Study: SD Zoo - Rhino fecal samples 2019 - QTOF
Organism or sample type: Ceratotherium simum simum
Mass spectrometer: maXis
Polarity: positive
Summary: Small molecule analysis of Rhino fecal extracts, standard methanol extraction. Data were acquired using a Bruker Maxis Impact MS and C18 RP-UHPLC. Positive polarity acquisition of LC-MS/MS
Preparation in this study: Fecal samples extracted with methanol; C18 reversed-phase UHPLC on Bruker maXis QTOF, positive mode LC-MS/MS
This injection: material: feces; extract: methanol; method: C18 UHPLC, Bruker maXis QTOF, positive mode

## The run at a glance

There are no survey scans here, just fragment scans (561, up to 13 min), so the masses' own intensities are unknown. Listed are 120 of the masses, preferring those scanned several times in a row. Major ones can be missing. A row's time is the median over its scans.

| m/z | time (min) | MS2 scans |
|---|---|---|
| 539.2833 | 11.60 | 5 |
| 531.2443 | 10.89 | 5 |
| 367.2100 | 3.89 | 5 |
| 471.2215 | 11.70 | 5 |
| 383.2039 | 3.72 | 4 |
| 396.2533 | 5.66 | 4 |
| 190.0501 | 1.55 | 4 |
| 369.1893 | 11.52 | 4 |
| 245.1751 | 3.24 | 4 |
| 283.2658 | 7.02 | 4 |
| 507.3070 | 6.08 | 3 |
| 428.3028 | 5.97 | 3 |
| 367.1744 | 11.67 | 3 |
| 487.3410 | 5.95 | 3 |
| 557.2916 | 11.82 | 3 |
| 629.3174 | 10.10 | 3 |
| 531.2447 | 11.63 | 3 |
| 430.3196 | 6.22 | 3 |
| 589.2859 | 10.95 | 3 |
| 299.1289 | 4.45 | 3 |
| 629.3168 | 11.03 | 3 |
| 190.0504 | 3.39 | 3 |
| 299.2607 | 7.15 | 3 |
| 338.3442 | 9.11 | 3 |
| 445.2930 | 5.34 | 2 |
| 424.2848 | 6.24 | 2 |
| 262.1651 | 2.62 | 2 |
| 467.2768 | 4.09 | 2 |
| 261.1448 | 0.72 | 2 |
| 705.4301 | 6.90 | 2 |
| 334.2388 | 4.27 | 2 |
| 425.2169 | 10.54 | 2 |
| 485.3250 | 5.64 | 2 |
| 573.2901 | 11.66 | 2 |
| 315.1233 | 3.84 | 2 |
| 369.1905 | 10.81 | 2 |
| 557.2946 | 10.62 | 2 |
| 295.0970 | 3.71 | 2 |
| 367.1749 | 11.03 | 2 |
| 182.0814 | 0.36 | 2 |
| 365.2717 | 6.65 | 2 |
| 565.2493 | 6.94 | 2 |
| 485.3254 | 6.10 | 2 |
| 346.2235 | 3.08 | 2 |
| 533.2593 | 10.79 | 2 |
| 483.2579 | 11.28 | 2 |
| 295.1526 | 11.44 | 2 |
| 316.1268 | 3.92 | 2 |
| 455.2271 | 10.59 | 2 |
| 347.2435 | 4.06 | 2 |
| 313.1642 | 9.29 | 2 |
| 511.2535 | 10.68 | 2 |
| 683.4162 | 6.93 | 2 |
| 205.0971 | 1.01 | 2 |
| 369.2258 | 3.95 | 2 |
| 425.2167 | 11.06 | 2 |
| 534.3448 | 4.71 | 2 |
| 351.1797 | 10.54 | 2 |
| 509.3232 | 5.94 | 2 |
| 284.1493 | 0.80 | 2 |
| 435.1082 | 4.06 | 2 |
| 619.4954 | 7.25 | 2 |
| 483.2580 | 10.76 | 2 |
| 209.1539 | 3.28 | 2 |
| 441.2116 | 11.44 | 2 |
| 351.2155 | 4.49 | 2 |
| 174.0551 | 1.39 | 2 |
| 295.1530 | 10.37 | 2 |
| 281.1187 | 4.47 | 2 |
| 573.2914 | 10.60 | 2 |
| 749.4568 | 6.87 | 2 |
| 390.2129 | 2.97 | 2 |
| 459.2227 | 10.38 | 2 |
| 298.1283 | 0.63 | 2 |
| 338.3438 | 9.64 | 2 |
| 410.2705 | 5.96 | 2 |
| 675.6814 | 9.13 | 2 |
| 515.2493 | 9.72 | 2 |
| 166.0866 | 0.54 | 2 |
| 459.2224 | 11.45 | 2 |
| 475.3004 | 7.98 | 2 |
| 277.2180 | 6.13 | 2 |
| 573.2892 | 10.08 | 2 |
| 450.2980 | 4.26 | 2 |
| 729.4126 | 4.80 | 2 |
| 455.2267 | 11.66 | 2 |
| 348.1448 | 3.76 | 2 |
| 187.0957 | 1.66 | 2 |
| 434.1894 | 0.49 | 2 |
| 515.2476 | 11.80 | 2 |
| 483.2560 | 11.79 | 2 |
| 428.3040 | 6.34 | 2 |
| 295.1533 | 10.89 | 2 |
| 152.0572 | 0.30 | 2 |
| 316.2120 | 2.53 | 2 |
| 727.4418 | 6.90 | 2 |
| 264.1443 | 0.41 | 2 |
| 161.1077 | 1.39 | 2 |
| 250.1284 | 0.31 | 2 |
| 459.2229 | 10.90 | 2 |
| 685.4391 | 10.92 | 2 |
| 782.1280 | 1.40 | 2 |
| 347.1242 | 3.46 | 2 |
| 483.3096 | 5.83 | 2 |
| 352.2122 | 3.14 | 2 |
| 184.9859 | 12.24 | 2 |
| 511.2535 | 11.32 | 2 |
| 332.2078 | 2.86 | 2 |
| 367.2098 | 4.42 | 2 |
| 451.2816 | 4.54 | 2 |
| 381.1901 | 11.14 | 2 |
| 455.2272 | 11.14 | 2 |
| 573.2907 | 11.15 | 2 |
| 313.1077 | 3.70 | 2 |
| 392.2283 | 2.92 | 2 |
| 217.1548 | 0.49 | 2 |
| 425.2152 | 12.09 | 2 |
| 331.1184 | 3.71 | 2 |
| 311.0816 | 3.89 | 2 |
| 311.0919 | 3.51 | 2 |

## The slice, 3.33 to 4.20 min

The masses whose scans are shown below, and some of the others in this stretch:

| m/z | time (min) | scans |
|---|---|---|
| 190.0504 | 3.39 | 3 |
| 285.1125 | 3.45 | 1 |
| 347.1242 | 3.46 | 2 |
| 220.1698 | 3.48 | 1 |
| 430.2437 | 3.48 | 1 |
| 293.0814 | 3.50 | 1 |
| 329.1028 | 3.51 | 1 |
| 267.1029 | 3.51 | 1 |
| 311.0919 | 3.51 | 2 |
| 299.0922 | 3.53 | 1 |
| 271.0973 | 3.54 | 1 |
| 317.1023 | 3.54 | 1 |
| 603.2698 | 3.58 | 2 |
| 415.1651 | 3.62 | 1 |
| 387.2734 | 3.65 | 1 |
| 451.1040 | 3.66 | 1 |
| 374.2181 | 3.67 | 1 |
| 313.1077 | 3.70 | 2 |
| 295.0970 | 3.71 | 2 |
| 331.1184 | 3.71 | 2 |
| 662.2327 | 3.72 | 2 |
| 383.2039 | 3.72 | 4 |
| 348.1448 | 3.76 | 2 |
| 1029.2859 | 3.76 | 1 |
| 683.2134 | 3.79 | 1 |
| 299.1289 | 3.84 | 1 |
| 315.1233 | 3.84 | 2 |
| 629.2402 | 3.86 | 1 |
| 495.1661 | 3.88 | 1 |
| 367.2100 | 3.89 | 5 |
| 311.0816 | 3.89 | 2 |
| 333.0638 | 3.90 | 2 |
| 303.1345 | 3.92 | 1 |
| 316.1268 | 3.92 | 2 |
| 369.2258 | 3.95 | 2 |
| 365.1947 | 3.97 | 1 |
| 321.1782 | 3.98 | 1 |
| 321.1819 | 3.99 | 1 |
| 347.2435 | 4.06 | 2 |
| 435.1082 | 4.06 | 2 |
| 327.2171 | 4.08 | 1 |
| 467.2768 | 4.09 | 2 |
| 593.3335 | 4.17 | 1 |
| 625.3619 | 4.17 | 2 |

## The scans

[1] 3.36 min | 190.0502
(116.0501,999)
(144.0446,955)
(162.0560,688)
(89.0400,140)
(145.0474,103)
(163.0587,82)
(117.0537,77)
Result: [M+H]+, C10H7NO3, O=C(O)c1cc(=O)c2ccccc2[nH]1, Kynurenic acid [level 2].
Fragment ions:
162.0560: C9H8NO2+ (CO lost)
144.0446: C9H6NO+ (CH2O2 lost)
116.0501: C8H6N+ (C2H2O3 lost)
89.0400: C7H5+

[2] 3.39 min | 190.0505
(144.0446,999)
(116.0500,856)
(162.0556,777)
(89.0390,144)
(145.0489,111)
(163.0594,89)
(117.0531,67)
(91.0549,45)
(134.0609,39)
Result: Neutral formula C10H7NO3 ([M+H]+); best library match Kynurenic acid, SMILES O=C(O)c1cc(=O)c2ccccc2[nH]1.
Fragment ions:
162.0556: C9H8NO2+ (CO lost)
144.0446: C9H6NO+ (CH2O2 lost)
116.0500: C8H6N+ (C2H2O3 lost)
89.0390: C7H5+

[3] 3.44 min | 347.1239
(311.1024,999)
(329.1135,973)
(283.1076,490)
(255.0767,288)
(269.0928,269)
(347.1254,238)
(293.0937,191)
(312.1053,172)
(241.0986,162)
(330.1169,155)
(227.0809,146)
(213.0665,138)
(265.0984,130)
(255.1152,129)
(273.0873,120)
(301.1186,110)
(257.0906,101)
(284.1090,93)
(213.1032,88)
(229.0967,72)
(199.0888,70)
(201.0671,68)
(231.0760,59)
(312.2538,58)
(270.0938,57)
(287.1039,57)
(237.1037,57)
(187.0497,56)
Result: Ion C17H19N2O6+, likely [M+H]+ of C17H18N2O6; structure open. Confidence 0.86.
Fragment ions:
347.1254: precursor
329.1135: C17H17N2O5+ (H2O lost)
311.1024: C17H15N2O4+ (2 H2O lost)
301.1186: C16H17N2O4+ (CH2O2 lost)
293.0937: C17H13N2O3+ (3 H2O lost)
287.1039: C15H15N2O4+ (C2H4O2 lost)
273.0873: C14H13N2O4+ (C3H6O2 lost)
269.0928: C15H13N2O3+ (C2H6O3 lost)
265.0984: C16H13N2O2+
257.0906: C11H15NO6+•
255.1152: C15H15N2O2+ (C2H4O4 lost)
255.0767: C14H11N2O3+ (C3H8O3 lost)
241.0986: C14H13N2O2+
237.1037: C15H13N2O+
227.0809: C10H13NO5+•
213.1032: C13H13N2O+
213.0665: C12H9N2O2+
201.0671: C11H9N2O2+
199.0888: C12H11N2O+
Candidates for C17H18N2O6 [M+H]+, with the chance of each:
0.20 O=Cc1cc(CCC(=O)O)c(Cc2[nH]c(C=O)cc2CCC(=O)O)[nH]1
0.80 not listed

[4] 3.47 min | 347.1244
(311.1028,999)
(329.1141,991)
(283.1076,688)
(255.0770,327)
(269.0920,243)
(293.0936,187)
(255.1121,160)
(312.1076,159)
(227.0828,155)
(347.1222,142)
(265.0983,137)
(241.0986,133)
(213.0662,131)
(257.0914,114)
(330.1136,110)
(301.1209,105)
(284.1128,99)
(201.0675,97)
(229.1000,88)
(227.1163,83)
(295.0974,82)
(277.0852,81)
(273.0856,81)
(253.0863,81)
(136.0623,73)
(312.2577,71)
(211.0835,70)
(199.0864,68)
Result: Ion C17H19N2O6+, likely [M+H]+ of C17H18N2O6; structure open. Confidence 0.94.
Fragment ions:
347.1222: precursor
329.1141: C17H17N2O5+ (H2O lost)
311.1028: C17H15N2O4+ (2 H2O lost)
301.1209: C16H17N2O4+ (CH2O2 lost)
293.0936: C17H13N2O3+ (3 H2O lost)
277.0852: C13H13N2O5+ (C4H6O lost)
269.0920: C15H13N2O3+ (C2H6O3 lost)
265.0983: C16H13N2O2+
257.0914: C11H15NO6+•
255.0770: C14H11N2O3+ (C3H8O3 lost)
253.0863: C16H13O3+ (CH6N2O3 lost)
241.0986: C14H13N2O2+
229.1000: C13H13N2O2+
227.0828: C13H11N2O2+
213.0662: C12H9N2O2+
201.0675: C11H9N2O2+
136.0623: C4H10NO4+

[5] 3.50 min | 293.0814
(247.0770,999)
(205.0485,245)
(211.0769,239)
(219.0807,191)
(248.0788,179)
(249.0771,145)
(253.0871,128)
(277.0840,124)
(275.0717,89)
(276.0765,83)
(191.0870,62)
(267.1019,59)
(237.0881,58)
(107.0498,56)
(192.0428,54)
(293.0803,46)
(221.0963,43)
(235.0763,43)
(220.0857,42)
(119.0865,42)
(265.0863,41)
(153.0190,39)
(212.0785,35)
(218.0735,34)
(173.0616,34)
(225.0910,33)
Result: The ion is C18H13O4+. Confidence 1.00.
Fragment ions:
293.0803: precursor
275.0717: C18H11O3+ (H2O lost)
265.0863: C17H13O3+ (CO lost)
247.0770: C17H11O2+ (CH2O2 lost)
235.0763: C16H11O2+ (C2H2O2 lost)
221.0963: C16H13O+ (C2O3 lost)
219.0807: C16H11O+ (C2H2O3 lost)
211.0769: C14H11O2+ (C4H2O2 lost)
191.0870: C15H11+
107.0498: C7H7O+
Candidates for C18H12O4 [M+H]+, with the chance of each:
0.06 2,3-bis(4-hydroxyphenyl)cyclohexa-2,5-diene-1,4-dione, O=C1C=CC(=O)C(c2ccc(O)cc2)=C1c1ccc(O)cc1
0.04 4,5,9-trihydroxy-2-methylbenzo[b]fluoren-10-one, Cc1cc(O)c2c(c1)C=C1C(=O)c3c(O)cccc3C(O)=C12
0.90 not listed

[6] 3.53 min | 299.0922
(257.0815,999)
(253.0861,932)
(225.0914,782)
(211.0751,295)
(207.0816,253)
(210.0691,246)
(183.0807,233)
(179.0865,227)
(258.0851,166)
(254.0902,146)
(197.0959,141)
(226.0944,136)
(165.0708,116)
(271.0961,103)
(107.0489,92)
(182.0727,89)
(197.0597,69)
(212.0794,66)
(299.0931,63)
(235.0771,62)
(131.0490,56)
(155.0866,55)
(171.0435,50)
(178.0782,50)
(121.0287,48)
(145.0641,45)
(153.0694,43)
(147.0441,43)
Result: The ion is C17H15O5+. Confidence 1.00.
Fragment ions:
299.0931: precursor
257.0815: C15H13O4+ (C2H2O lost)
253.0861: C16H13O3+ (CH2O2 lost)
235.0771: C16H11O2+ (CH2O2 + H2O lost)
225.0914: C15H13O2+ (C2H2O3 lost)
210.0691: C14H10O2+•
207.0816: C15H11O+ (C2H4O4 lost)
197.0597: C13H9O2+
183.0807: C13H11O+
179.0865: C14H11+
165.0708: C13H9+
155.0866: C12H11+
147.0441: C9H7O2+
131.0490: C9H7O+
121.0287: C7H5O2+
107.0489: C7H7O+

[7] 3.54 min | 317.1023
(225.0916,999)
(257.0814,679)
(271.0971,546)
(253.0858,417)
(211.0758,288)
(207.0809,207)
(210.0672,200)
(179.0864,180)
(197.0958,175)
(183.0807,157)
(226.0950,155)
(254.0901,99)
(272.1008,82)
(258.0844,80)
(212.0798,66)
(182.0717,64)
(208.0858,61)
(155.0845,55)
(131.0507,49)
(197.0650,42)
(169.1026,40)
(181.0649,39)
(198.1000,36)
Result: Ion C17H17O6+, likely [M+H]+ of C17H16O6; structure open. Confidence 0.95.
Fragment ions:
271.0971: C16H15O4+ (CH2O2 lost)
257.0814: C15H13O4+ (C2H4O2 lost)
253.0858: C16H13O3+ (CH2O2 + H2O lost)
225.0916: C15H13O2+ (C2H4O4 lost)
211.0758: C14H11O2+
207.0809: C15H11O+
183.0807: C13H11O+
179.0864: C14H11+
169.1026: C13H13+
131.0507: C9H7O+
Candidates for C17H16O6 [M+H]+, with the chance of each:
0.08 O=C(O)Cc1cc(Cc2ccc(O)c(CC(=O)O)c2)ccc1O
0.03 O=C(O)CCc1ccc(O)c(-c2cc(CC(=O)O)ccc2O)c1 (in silico)
0.89 not listed

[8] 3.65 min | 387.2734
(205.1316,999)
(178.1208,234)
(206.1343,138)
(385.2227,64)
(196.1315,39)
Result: The ion is C20H36N4NaO2+. Confidence 0.98.
Fragment ions:
205.1316: C10H18N2NaO+
178.1208: C9H17NNaO+

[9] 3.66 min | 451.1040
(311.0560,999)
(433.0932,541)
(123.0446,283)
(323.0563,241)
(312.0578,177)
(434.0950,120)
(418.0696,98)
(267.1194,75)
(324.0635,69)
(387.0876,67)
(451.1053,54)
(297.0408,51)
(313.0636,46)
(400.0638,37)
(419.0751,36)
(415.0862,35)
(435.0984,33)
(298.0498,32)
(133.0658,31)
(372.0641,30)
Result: Ion C24H19O9+, likely [M+H]+ of C24H18O9; structure open. Confidence 0.95.
Fragment ions:
451.1053: precursor
433.0932: C24H17O8+ (H2O lost)
387.0876: C23H15O6+ (CH2O2 + H2O lost)
323.0563: C18H11O6+
311.0560: C17H11O6+
297.0408: C16H9O6+
267.1194: C21H15+

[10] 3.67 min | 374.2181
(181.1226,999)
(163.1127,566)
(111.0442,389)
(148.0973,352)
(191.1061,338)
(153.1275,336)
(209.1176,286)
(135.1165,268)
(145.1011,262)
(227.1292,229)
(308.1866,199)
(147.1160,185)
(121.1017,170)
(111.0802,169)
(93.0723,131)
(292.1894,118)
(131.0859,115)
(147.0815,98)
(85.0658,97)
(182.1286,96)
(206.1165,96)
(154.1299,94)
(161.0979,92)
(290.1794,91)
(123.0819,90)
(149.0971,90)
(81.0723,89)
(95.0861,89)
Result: Small ions: 148.0973 C6H14NO3+, 131.0859 C10H11+, 123.0819 C8H11O+, 121.1017 C9H13+, 95.0861 C7H11+.

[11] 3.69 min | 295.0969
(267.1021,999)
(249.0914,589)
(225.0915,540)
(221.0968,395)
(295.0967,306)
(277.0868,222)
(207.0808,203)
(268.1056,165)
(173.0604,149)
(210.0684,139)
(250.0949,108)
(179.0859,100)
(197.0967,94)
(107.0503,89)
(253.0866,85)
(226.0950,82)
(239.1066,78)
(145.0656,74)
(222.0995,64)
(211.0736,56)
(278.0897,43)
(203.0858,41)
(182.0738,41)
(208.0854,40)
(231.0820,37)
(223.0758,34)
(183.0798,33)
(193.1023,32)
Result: The ion is C18H15O4+. Confidence 1.00.
Fragment ions:
295.0967: precursor
277.0868: C18H13O3+ (H2O lost)
267.1021: C17H15O3+ (CO lost)
253.0866: C16H13O3+ (C2H2O lost)
249.0914: C17H13O2+ (CH2O2 lost)
239.1066: C16H15O2+ (C2O2 lost)
225.0915: C15H13O2+ (C3H2O2 lost)
221.0968: C16H13O+ (C2H2O3 lost)
210.0684: C14H10O2+•
207.0808: C15H11O+ (C3H4O3 lost)
203.0858: C16H11+ (C2H4O4 lost)
197.0967: C14H13O+ (C4H2O3 lost)
179.0859: C14H11+
173.0604: C11H9O2+
145.0656: C10H9O+
107.0503: C7H7O+

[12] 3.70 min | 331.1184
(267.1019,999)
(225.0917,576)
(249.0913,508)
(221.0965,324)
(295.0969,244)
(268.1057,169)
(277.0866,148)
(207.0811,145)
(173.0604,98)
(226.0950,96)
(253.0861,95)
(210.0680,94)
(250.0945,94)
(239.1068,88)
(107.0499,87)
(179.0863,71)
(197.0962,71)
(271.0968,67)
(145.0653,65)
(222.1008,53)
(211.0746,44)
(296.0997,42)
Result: Ion C18H19O6+, likely [M+H]+ of C18H18O6; structure open. Confidence 1.00.
Fragment ions:
295.0969: C18H15O4+ (2 H2O lost)
277.0866: C18H13O3+ (3 H2O lost)
271.0968: C16H15O4+ (C2H4O2 lost)
267.1019: C17H15O3+ (CH2O2 + H2O lost)
253.0861: C16H13O3+ (C2H6O3 lost)
249.0913: C17H13O2+
239.1068: C16H15O2+ (C2H4O4 lost)
225.0917: C15H13O2+
221.0965: C16H13O+
207.0811: C15H11O+
197.0962: C14H13O+
179.0863: C14H11+
173.0604: C11H9O2+
145.0653: C10H9O+
107.0499: C7H7O+

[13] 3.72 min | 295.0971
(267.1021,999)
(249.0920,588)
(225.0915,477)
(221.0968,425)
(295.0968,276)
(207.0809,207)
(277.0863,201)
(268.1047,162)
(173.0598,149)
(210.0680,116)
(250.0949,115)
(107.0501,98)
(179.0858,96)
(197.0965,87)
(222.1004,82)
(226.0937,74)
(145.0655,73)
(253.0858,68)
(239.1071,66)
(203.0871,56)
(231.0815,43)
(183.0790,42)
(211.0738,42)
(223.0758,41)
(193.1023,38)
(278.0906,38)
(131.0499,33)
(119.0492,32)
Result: Appears at about the same time as scan 12, and the two masses fit one molecule, C18H18O6, as [M+H]+ there and [M+H-2H2O]+ here. The ion is then C18H15O4+.
Fragment ions:
295.0968: precursor
277.0863: C18H13O3+ (H2O lost)
267.1021: C17H15O3+ (CO lost)
253.0858: C16H13O3+ (C2H2O lost)
249.0920: C17H13O2+ (CH2O2 lost)
239.1071: C16H15O2+ (C2O2 lost)
231.0815: C17H11O+ (CH2O2 + H2O lost)
225.0915: C15H13O2+ (C3H2O2 lost)
223.0758: C15H11O2+ (C3H4O2 lost)
221.0968: C16H13O+ (C2H2O3 lost)
210.0680: C14H10O2+•
207.0809: C15H11O+ (C3H4O3 lost)
203.0871: C16H11+ (C2H4O4 lost)
197.0965: C14H13O+ (C4H2O3 lost)
179.0858: C14H11+
173.0598: C11H9O2+
145.0655: C10H9O+
107.0501: C7H7O+

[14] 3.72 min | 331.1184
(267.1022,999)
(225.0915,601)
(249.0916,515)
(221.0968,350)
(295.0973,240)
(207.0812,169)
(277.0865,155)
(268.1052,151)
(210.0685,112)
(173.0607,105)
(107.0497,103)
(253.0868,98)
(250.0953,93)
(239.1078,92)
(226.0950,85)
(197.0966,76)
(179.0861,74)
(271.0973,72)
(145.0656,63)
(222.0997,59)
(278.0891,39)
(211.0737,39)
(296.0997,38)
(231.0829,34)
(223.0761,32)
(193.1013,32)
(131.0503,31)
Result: Ion C18H19O6+, likely [M+H]+ of C18H18O6; structure open. Confidence 1.00.
Fragment ions:
295.0973: C18H15O4+ (2 H2O lost)
277.0865: C18H13O3+ (3 H2O lost)
271.0973: C16H15O4+ (C2H4O2 lost)
267.1022: C17H15O3+ (CH2O2 + H2O lost)
253.0868: C16H13O3+ (C2H6O3 lost)
249.0916: C17H13O2+
239.1078: C16H15O2+ (C2H4O4 lost)
225.0915: C15H13O2+
221.0968: C16H13O+
210.0685: C14H10O2+•
207.0812: C15H11O+
197.0966: C14H13O+
179.0861: C14H11+
173.0607: C11H9O2+
145.0656: C10H9O+
107.0497: C7H7O+

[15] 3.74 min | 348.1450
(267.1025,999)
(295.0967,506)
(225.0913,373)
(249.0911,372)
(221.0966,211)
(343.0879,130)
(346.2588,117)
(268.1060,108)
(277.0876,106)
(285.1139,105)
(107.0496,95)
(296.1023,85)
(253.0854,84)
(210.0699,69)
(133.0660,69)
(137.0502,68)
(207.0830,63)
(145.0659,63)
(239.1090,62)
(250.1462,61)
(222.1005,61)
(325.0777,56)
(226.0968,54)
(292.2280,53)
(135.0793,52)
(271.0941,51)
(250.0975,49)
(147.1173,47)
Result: Comes out with scan 12, and together they fit one molecule, C18H18O6, as [M+H]+ there and [M+NH4]+ here. So this ion is probably C18H22NO6+.
Fragment ions:
295.0967: C18H15O4+ (2 H2O + NH3 lost)
285.1139: C17H17O4+ (CH5NO2 lost)
277.0876: C18H13O3+
267.1025: C17H15O3+
250.1462: C14H20NO3+ (C4H2O3 lost)
249.0911: C17H13O2+
239.1090: C16H15O2+
225.0913: C15H13O2+
221.0966: C16H13O+
207.0830: C15H11O+
147.1173: C11H15+
145.0659: C10H9O+
133.0660: C9H9O+
107.0496: C7H7O+

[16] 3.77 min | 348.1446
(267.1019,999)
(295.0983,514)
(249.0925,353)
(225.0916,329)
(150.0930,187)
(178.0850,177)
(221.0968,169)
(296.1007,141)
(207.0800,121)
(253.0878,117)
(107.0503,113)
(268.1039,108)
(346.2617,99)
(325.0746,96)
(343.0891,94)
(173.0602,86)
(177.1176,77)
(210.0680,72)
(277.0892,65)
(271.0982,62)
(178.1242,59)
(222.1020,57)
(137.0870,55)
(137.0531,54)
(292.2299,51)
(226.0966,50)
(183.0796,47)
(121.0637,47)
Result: Elutes with scan 12, and together they fit one molecule, C18H18O6, as [M+H]+ there and [M+NH4]+ here. The ion is then C18H22NO6+.
Fragment ions:
295.0983: C18H15O4+ (2 H2O + NH3 lost)
277.0892: C18H13O3+
271.0982: C16H15O4+ (C2H7NO2 lost)
267.1019: C17H15O3+
253.0878: C16H13O3+
249.0925: C17H13O2+
225.0916: C15H13O2+
221.0968: C16H13O+
178.1242: C11H16NO+
173.0602: C11H9O2+
150.0930: C9H12NO+
107.0503: C7H7O+

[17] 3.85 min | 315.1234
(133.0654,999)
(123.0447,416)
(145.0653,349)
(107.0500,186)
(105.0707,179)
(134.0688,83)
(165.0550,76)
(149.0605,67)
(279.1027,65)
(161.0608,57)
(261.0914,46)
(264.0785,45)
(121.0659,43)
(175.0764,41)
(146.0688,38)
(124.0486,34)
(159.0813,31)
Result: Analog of Enterolactone (O=C1OCC(Cc2cccc(O)c2)C1Cc1cccc(O)c1); mass difference +15.9949, +O. Ion C18H19O5+, neutral C18H18O5. The scaffold is a hypothesis.
Fragment ions:
261.0914: C18H13O2+ (3 H2O lost)
175.0764: C11H11O2+
165.0550: C9H9O3+
161.0608: C10H9O2+
159.0813: C11H11O+
149.0605: C9H9O2+
145.0653: C10H9O+
133.0654: C9H9O+
121.0659: C8H9O+
107.0500: C7H7O+
105.0707: C8H9+

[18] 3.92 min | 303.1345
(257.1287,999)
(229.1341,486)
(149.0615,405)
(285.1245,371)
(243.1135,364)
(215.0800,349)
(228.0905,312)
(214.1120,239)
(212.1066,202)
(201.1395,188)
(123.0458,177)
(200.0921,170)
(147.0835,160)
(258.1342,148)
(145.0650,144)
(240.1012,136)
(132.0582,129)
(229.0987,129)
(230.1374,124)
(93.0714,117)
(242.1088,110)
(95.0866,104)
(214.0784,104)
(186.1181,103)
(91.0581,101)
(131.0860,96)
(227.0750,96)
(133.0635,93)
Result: Ion C16H19N2O4+, likely [M+H]+ of C16H18N2O4; structure open. Confidence 0.92.
Fragment ions:
285.1245: C16H17N2O3+ (H2O lost)
257.1287: C15H17N2O2+ (CH2O2 lost)
243.1135: C14H15N2O2+ (C2H4O2 lost)
229.1341: C14H17N2O+ (C2H2O3 lost)
229.0987: C13H13N2O2+ (C3H6O2 lost)
228.0905: C13H12N2O2+•
214.1120: C13H14N2O+•
212.1066: C11H16O4+•
201.1395: C13H17N2+
200.0921: C9H14NO4+
149.0615: C9H9O2+
145.0650: C10H9O+
132.0582: C9H8O+•
131.0860: C10H11+
95.0866: C7H11+
93.0714: C7H9+

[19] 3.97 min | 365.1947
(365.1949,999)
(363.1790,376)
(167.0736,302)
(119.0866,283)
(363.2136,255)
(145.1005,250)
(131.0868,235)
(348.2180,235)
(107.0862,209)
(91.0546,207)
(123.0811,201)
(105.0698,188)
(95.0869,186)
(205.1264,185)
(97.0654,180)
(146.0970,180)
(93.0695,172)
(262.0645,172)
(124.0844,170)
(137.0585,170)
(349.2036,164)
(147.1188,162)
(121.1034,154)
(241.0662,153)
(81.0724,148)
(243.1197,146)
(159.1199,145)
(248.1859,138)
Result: Ion formula probably C18H30NaO6+. A better scan would help confirm this.

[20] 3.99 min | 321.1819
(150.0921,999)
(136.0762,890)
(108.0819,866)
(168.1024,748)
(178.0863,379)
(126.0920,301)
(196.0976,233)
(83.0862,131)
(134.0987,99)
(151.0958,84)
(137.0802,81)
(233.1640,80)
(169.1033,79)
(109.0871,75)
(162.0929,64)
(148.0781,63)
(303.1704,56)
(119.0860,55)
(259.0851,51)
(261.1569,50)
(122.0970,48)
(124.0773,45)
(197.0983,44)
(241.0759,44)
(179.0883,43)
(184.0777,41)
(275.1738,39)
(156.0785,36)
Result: Ion C17H25N2O4+, likely [M+H]+ of C17H24N2O4; structure open. Confidence 0.89.
Fragment ions:
303.1704: C17H23N2O3+ (H2O lost)
196.0976: C10H14NO3+
178.0863: C10H12NO2+
168.1024: C9H14NO2+
162.0929: C10H12NO+
150.0921: C9H12NO+
136.0762: C8H10NO+
126.0920: C7H12NO+
124.0773: C7H10NO+
122.0970: C8H12N+
119.0860: C9H11+
108.0819: C7H10N+
83.0862: C6H11+

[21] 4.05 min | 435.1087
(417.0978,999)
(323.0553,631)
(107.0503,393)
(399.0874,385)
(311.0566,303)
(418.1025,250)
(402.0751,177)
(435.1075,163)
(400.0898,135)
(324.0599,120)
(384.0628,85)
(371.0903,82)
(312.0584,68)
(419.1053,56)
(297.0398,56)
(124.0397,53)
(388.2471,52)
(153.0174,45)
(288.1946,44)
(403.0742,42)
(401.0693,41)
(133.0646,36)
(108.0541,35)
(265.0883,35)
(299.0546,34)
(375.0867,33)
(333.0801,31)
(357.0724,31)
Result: Ion C24H19O8+, likely [M+H]+ of C24H18O8; structure open. Confidence 0.93.
Fragment ions:
435.1075: precursor
417.0978: C24H17O7+ (H2O lost)
402.0751: C23H14O7+•
401.0693: C23H13O7+
399.0874: C24H15O6+ (2 H2O lost)
323.0553: C18H11O6+
311.0566: C17H11O6+
297.0398: C16H9O6+
107.0503: C7H7O+

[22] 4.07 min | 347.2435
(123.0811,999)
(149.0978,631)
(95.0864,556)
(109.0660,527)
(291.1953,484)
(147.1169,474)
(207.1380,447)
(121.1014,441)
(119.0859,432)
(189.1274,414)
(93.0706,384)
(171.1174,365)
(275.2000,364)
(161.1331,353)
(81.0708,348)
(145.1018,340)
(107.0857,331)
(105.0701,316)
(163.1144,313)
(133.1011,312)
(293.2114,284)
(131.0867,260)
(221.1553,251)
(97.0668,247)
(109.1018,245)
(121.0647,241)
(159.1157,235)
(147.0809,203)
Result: Ion C18H35O6+, likely [M+H]+ of C18H34O6; structure open. Confidence 0.92.
Fragment ions:
293.2114: C18H29O3+ (3 H2O lost)
189.1274: C13H17O+
171.1174: C13H15+
161.1331: C12H17+
149.0978: C10H13O+
147.1169: C11H15+
147.0809: C10H11O+
145.1018: C11H13+
133.1011: C10H13+
131.0867: C10H11+
123.0811: C8H11O+
121.1014: C9H13+
121.0647: C8H9O+
119.0859: C9H11+
109.1018: C8H13+
109.0660: C7H9O+
107.0857: C8H11+
105.0701: C8H9+
95.0864: C7H11+
93.0706: C7H9+
81.0708: C6H9+

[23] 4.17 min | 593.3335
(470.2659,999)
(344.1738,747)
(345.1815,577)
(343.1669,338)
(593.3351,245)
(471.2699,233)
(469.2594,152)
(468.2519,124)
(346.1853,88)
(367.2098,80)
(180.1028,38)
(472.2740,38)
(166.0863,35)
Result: Ion C33H45N4O6+, likely [M+H]+ of C33H44N4O6; structure open. Confidence 0.99. Likely class: Tetrapyrroles and derivatives.
Fragment ions:
593.3351: precursor
470.2659: C26H36N3O5+
469.2594: C28H37O6+
468.2519: C26H34N3O5+
367.2098: C27H27O+
343.1669: C19H23N2O4+
Candidates for C33H44N4O6 [M+H]+, with the chance of each:
0.49 Urobilinogen, CCC1=C(C)C(Cc2[nH]c(Cc3[nH]c(CC4NC(=O)C(C)=C4CC)c(C)c3CCC(=O)O)c(CCC(=O)O)c2C)NC1=O
0.03 CCC1=C(C)C(Cc2[nH]c(Cc3[nH]c(CC4NC(=O)C(CC)=C4C)c(C)c3CCC(=O)O)c(CCC(=O)O)c2C)NC1=O
0.03 CCC=C(C)C(Cc1[nH]c(C=C2N=C(CC3NC(=O)C(C)=C3CC)C(C)=C2CCC(=O)O)c(CCC(=O)O)c1C)NC=O
0.45 not listed

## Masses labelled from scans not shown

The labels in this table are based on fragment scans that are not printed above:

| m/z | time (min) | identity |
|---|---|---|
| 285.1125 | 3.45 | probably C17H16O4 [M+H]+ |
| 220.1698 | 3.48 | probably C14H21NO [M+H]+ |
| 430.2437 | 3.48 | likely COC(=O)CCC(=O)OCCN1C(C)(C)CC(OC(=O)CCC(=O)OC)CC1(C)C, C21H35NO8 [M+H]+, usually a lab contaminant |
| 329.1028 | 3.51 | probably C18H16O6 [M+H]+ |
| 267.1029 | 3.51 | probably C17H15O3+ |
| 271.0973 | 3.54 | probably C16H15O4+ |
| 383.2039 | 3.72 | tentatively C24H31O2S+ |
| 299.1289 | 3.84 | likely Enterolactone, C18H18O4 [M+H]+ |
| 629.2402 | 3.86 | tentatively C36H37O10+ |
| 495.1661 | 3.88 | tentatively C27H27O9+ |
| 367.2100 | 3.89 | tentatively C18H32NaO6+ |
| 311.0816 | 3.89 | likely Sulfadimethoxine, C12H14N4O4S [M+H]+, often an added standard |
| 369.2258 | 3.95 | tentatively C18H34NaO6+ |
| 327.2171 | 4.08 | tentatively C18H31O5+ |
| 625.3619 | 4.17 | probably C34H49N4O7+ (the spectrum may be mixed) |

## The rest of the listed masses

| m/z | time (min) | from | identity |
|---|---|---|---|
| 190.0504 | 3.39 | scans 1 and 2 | putatively Kynurenic acid, C10H7NO3 [M+H]+ |
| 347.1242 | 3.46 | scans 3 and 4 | probably C17H18N2O6 [M+H]+ |
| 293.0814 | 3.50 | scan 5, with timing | probably [M+H-2H2O]+ of the molecule that gives 329.1028 (C18H16O6) |
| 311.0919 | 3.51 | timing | probably [M+H-H2O]+ of the molecule that gives 329.1028 (C18H16O6) |
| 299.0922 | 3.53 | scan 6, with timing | probably [M+H-H2O]+ of the molecule that gives 317.1023 (C17H16O6) |
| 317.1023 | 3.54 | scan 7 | probably C17H16O6 [M+H]+ |
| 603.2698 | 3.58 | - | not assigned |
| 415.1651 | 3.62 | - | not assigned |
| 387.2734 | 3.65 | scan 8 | C20H36N4NaO2+ |
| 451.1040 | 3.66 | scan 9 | probably C24H18O9 [M+H]+ |
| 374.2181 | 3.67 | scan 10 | not assigned |
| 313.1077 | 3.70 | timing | probably [M+H-H2O]+ of the molecule that gives 331.1184 (C18H18O6) |
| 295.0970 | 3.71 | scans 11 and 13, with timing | probably [M+H-2H2O]+ of the molecule that gives 331.1184 (C18H18O6) |
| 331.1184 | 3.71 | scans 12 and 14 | probably C18H18O6 [M+H]+ |
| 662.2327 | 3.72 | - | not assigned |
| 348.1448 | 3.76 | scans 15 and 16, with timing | probably [M+NH4]+ of the molecule that gives 331.1184 (C18H18O6) |
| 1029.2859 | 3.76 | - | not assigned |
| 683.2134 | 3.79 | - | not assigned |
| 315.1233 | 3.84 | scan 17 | C18H19O5+ |
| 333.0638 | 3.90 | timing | probably [M+Na]+ of the molecule that gives 311.0816 (likely Sulfadimethoxine), often an added standard |
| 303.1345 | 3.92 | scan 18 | probably C16H18N2O4 [M+H]+ |
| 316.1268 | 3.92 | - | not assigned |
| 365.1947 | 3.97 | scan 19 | tentatively C18H30NaO6+ |
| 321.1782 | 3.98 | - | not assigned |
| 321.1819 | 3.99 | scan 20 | probably C17H24N2O4 [M+H]+ |
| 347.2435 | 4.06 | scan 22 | probably C18H34O6 [M+H]+ |
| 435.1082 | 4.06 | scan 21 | probably C24H18O8 [M+H]+ |
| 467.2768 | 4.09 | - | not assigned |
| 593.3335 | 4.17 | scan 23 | probably C33H44N4O6 [M+H]+ |

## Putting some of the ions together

- At 3.51 min, 3 masses probably come from one molecule, C18H16O6: 329.1028 [M+H]+, 311.0919 [M+H-H2O]+ and 293.0814 [M+H-2H2O]+.
- At 3.54 min, 2 masses probably come from one molecule, C17H16O6: 317.1023 [M+H]+ and 299.0922 [M+H-H2O]+.
- At 3.71 min, 4 masses probably come from one molecule, C18H18O6: 331.1184 [M+H]+, 348.1448 [M+NH4]+, 313.1077 [M+H-H2O]+ and 295.0970 [M+H-2H2O]+.
- At 3.89 min, 2 masses probably come from one molecule, likely Sulfadimethoxine (C12H14N4O4S), often an added standard: 311.0816 [M+H]+ and 333.0638 [M+Na]+.